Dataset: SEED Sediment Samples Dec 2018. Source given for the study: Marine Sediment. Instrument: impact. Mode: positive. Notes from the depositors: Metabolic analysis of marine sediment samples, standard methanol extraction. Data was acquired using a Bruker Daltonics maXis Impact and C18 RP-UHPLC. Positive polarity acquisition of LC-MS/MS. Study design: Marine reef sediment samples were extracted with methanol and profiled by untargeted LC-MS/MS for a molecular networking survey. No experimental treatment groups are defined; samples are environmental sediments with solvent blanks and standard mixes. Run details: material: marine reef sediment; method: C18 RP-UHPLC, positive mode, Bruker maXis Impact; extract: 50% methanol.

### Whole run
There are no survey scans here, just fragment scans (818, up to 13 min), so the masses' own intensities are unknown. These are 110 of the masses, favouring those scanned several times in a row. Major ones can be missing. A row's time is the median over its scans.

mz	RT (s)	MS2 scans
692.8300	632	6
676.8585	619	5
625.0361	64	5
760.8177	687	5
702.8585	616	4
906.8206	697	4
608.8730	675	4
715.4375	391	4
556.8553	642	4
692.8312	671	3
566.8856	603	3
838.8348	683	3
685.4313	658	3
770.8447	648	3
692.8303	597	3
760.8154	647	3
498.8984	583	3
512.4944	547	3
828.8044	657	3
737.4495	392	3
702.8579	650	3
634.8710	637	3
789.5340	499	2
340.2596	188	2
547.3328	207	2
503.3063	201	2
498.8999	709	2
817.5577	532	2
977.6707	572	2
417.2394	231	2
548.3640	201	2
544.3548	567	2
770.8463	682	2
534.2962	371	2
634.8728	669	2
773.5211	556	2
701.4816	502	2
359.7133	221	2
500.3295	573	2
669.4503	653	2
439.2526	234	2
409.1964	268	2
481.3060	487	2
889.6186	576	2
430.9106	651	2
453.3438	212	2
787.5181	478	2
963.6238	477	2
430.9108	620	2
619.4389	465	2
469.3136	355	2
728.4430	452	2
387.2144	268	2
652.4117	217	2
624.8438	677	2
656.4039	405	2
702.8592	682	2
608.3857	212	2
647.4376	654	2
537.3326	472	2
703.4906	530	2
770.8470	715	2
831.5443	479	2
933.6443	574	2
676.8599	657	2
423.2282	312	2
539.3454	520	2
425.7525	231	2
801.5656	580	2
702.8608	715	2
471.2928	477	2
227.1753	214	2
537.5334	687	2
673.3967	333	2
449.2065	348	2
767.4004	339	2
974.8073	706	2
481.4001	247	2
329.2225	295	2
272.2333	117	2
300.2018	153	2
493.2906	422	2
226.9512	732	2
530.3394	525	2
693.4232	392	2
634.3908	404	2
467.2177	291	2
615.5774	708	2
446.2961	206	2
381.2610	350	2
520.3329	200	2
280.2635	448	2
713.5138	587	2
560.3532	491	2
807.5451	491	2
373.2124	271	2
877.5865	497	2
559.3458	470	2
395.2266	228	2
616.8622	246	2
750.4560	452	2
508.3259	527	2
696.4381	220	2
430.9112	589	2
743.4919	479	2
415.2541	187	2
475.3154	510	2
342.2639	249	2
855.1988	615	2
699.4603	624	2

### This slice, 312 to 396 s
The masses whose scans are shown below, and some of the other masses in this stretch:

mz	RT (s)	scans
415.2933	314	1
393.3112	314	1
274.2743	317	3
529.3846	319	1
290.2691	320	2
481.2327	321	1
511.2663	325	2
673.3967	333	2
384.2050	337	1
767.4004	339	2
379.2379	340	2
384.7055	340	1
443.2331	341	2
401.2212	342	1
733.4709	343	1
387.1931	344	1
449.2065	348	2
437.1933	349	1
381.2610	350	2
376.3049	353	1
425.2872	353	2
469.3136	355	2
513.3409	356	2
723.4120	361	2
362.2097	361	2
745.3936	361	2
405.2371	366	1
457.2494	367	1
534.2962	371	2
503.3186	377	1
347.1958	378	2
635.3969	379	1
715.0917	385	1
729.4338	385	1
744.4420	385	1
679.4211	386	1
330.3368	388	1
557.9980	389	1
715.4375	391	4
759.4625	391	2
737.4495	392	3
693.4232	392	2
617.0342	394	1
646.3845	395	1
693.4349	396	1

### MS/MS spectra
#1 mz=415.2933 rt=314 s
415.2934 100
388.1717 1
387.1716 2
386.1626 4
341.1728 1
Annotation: The ion is C23H40N2NaO3+. Another ion of the same compound would help confirm this.

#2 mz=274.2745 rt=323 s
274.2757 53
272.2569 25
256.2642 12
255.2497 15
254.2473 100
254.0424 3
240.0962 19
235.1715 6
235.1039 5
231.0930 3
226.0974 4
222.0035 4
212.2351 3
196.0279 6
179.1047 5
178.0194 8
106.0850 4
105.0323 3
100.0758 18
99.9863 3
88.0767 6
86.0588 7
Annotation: The ion is C16H36NO2+. This scan alone may not settle the call.

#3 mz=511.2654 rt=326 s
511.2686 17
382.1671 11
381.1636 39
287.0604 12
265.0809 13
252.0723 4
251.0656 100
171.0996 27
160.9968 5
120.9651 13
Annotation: Tentative composition C21H45NaO10P+.
Fragment ions: 160.9968 C3H7NaO4P+; 171.0996 C7H16NaO3+; 251.0656 C7H17NaO6P+; 265.0809 C8H19NaO6P+; 511.2686 C21H45NaO10P+ precursor
Candidates for C21H45O10P [M+Na]+, with the chance of each: tris[3-(3-methoxypropoxy)propyl] phosphate, COCCCOCCCOP(=O)(OCCCOCCCOC)OCCCOCCCOC 8%; tris[2-(2-propoxyethoxy)ethyl] phosphate, CCCOCCOCCOP(=O)(OCCOCCOCCC)OCCOCCOCCC 6%; COCC(C)OCC(C)OP(=O)(OC(C)COC(C)COC)OC(C)COC(C)COC (in silico) 3%; other 83%

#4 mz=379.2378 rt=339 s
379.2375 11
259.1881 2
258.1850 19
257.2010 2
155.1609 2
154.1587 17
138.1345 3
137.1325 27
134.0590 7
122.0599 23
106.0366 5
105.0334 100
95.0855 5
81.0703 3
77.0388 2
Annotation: Tentatively N-[(5-benzamido-1,3,3-trimethylcyclohexyl)methyl]benzamide, CC1(C)CC(NC(=O)c2ccccc2)CC(C)(CNC(=O)c2ccccc2)C1 (C24H30N2O2, [M+H]+). Class: Benzene and substituted derivatives.
Fragment ions: 95.0855 C7H11+; 105.0334 C7H5O+; 122.0599 C7H8NO+; 137.1325 C10H17+; 154.1587 C10H20N+; 258.1850 C17H24NO+; 379.2375 C24H31N2O2+ precursor
Candidates for C24H30N2O2 [M+H]+, with the chance of each: N-[(5-benzamido-1,3,3-trimethylcyclohexyl)methyl]benzamide, CC1(C)CC(NC(=O)c2ccccc2)CC(C)(CNC(=O)c2ccccc2)C1 65%; N-[4-(2-benzamidopropan-2-yl)-1-methylcyclohexyl]benzamide, CC1(NC(=O)c2ccccc2)CCC(C(C)(C)NC(=O)c2ccccc2)CC1 4%; other 31%

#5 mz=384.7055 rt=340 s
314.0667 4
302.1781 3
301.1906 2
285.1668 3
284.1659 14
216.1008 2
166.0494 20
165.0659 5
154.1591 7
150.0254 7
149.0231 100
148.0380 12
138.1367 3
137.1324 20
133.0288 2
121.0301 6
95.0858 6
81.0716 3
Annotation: By mass alone: 154.1591 C10H20N+, 137.1324 C10H17+, 95.0858 C7H11+.

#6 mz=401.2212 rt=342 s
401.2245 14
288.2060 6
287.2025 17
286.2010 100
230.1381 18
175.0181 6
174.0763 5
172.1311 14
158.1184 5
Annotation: Appears at about the same time as scan 4, and the two masses fit one molecule, C24H30N2O2, as [M+H]+ there and [M+Na]+ here. So this ion is probably C24H30N2NaO2+.

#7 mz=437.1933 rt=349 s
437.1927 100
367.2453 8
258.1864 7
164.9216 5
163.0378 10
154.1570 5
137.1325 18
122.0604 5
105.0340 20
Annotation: Tentative composition C24H30NaO6+. This scan alone may not settle the call.

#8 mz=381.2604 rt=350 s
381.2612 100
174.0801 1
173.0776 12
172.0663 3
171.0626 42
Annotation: Tentative composition C20H38NaO5+.
Fragment ions: 171.0626 C6H12NaO4+; 173.0776 C6H14NaO4+; 381.2612 C20H38NaO5+ precursor

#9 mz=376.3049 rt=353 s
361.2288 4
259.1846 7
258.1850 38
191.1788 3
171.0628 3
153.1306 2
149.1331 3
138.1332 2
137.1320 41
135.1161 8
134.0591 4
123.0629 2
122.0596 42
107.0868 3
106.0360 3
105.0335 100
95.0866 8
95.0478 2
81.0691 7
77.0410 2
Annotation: Tentative formulas, best first: C20H42NO5+ 0.30. By mass alone: 137.1320 C10H17+.

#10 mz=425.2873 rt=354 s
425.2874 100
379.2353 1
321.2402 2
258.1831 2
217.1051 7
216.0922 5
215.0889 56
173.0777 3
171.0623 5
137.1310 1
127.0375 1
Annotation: Likely formula C22H42O6 ([M+Na]+, ion C22H42NaO6+).
Fragment ions: 171.0623 C6H12NaO4+; 173.0777 C6H14NaO4+; 215.0889 C8H16NaO5+; 217.1051 C8H18NaO5+; 425.2874 C22H42NaO6+ precursor

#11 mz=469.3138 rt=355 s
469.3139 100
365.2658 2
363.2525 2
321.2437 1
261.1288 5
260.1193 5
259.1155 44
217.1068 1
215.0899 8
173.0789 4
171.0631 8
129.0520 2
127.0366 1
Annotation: Tentative formulas, best first: C24H46NaO7+ 0.50. If right, neutral C24H46O7, [M+Na]+. Under C24H46NaO7+: assigned ions: 365.2658 C20H38NaO4+, 363.2525 C22H35O4+, 259.1155 C10H20NaO6+, 215.0899 C8H16NaO5+, 173.0789 C6H14NaO4+, 171.0631 C6H12NaO4+.

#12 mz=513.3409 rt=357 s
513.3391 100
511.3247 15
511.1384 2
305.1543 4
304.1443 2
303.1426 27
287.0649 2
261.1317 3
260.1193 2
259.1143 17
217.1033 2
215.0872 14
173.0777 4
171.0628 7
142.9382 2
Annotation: Tentative composition C26H50NaO8+.

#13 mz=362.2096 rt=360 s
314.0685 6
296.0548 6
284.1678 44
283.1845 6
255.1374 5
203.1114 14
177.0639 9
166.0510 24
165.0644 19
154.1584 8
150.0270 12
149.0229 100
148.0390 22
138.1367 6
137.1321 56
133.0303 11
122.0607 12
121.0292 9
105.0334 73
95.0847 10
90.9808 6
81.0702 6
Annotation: Tentative formulas, best first: C17H33NO5P+ 0.35. By mass alone: 137.1321 C10H17+, 122.0607 C7H8NO+, 81.0702 C6H9+.

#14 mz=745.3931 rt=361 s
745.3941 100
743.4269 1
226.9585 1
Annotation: Tentative composition C43H54N4NaO6+. Another ion of the same compound would help confirm this.

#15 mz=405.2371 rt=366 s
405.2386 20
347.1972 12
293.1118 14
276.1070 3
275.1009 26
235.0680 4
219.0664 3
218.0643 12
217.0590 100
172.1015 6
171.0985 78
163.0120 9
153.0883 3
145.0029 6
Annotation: Likely formula C18H39O6P ([M+Na]+, ion C18H39NaO6P+).

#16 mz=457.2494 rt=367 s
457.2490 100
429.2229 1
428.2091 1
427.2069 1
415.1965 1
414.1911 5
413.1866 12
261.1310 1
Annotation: The ion is C29H33N2O3+. This scan alone may not settle the call.
Fragment ions: 413.1866 C26H25N2O3+; 457.2490 C29H33N2O3+ precursor

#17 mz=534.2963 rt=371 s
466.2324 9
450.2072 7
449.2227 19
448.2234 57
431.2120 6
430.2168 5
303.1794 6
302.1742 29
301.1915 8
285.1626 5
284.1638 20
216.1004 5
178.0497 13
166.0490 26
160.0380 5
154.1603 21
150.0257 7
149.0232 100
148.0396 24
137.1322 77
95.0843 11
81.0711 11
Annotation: Tentative formulas, best first: C31H40N3O5+ 0.23. By mass alone: 137.1322 C10H17+.

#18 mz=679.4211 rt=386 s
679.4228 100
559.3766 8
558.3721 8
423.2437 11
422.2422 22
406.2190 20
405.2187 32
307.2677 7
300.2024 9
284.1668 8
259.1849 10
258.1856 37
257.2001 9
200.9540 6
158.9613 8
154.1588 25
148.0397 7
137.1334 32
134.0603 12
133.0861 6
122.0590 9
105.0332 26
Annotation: Likely formula C42H54N4O4 ([M+H]+, ion C42H55N4O4+).
Fragment ions: 105.0332 C7H5O+; 122.0590 C5H6N4+•; 134.0603 C8H8NO+; 137.1334 C10H17+; 148.0397 C8H6NO2+; 154.1588 C10H20N+; 258.1856 C17H24NO+; 405.2187 C25H29N2O3+; 679.4228 C42H55N4O4+ precursor

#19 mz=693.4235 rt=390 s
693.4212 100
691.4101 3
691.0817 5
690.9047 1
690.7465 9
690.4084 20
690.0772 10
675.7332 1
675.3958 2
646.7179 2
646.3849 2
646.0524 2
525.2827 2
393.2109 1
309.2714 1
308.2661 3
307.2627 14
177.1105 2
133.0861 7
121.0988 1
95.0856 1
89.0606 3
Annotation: By mass alone: 133.0861 C6H13O3+, 95.0856 C7H11+. Often a marker: 133.0861 (polyethylene glycol unit); isomers are possible.

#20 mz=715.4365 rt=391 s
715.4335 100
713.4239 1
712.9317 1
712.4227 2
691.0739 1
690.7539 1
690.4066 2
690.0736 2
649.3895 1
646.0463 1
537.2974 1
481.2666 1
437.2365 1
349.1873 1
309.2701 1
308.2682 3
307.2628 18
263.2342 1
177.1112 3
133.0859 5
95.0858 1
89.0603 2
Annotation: By mass alone: 133.0859 C6H13O3+, 95.0858 C7H11+, 89.0603 C4H9O2+. Often a marker: 133.0859 (polyethylene glycol unit); isomers are possible.

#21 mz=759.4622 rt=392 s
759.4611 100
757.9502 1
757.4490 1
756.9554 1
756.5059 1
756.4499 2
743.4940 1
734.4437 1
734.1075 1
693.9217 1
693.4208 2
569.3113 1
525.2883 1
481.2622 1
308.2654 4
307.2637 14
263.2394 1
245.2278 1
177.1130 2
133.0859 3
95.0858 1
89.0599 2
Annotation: By mass alone: 133.0859 C6H13O3+, 95.0858 C7H11+, 89.0599 C4H9O2+. Often a marker: 133.0859 (polyethylene glycol unit); isomers are possible.

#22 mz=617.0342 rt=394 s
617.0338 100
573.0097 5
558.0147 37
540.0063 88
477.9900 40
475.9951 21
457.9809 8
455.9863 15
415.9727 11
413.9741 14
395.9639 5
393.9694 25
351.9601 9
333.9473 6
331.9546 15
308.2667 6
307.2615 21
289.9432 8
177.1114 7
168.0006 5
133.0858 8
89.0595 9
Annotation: By mass alone: 133.0858 C6H13O3+, 89.0595 C4H9O2+.

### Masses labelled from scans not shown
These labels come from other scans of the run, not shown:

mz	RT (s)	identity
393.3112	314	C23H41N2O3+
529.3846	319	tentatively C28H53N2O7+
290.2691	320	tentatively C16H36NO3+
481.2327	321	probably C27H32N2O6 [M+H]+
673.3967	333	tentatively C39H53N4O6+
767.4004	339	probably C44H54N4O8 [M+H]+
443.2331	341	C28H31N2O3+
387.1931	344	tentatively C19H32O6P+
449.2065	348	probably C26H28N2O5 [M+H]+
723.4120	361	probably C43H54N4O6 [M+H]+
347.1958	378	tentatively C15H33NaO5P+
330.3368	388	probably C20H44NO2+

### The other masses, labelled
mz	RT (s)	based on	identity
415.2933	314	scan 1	probably C23H40N2NaO3+
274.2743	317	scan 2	probably C16H36NO2+
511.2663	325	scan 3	tentatively C21H45NaO10P+
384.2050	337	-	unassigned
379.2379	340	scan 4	tentatively N-[(5-benzamido-1,3,3-trimethylcyclohexyl)methyl]benzamide, C24H30N2O2 [M+H]+, usually a lab contaminant
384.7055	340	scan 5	unassigned
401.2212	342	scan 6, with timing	probably [M+Na]+ of the molecule that gives 379.2379 (C24H30N2O2), usually a lab contaminant
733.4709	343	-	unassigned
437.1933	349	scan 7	tentatively C24H30NaO6+
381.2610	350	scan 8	tentatively C20H38NaO5+
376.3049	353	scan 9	unassigned
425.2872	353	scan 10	probably C22H42O6 [M+Na]+
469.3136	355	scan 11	unassigned
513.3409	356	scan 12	tentatively C26H50NaO8+
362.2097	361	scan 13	unassigned
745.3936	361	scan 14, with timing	probably [M+Na]+ of the molecule that gives 723.4120 (C43H54N4O6)
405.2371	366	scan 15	probably C18H39O6P [M+Na]+
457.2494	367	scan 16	probably C29H33N2O3+
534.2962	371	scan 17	unassigned
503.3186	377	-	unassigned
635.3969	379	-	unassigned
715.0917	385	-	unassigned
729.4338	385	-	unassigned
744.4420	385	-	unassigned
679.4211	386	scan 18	probably C42H54N4O4 [M+H]+
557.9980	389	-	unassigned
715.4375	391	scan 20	unassigned
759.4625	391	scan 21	unassigned
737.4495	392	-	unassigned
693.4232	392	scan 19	unassigned
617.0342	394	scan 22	unassigned
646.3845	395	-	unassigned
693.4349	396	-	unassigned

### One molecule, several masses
- At 340 s, 2 masses probably come from one molecule, tentatively N-[(5-benzamido-1,3,3-trimethylcyclohexyl)methyl]benzamide (C24H30N2O2), usually a lab contaminant: 379.2379 [M+H]+ and 401.2212 [M+Na]+.
- At 361 s, 2 masses probably come from one molecule, C43H54N4O6: 723.4120 [M+H]+ and 745.3936 [M+Na]+.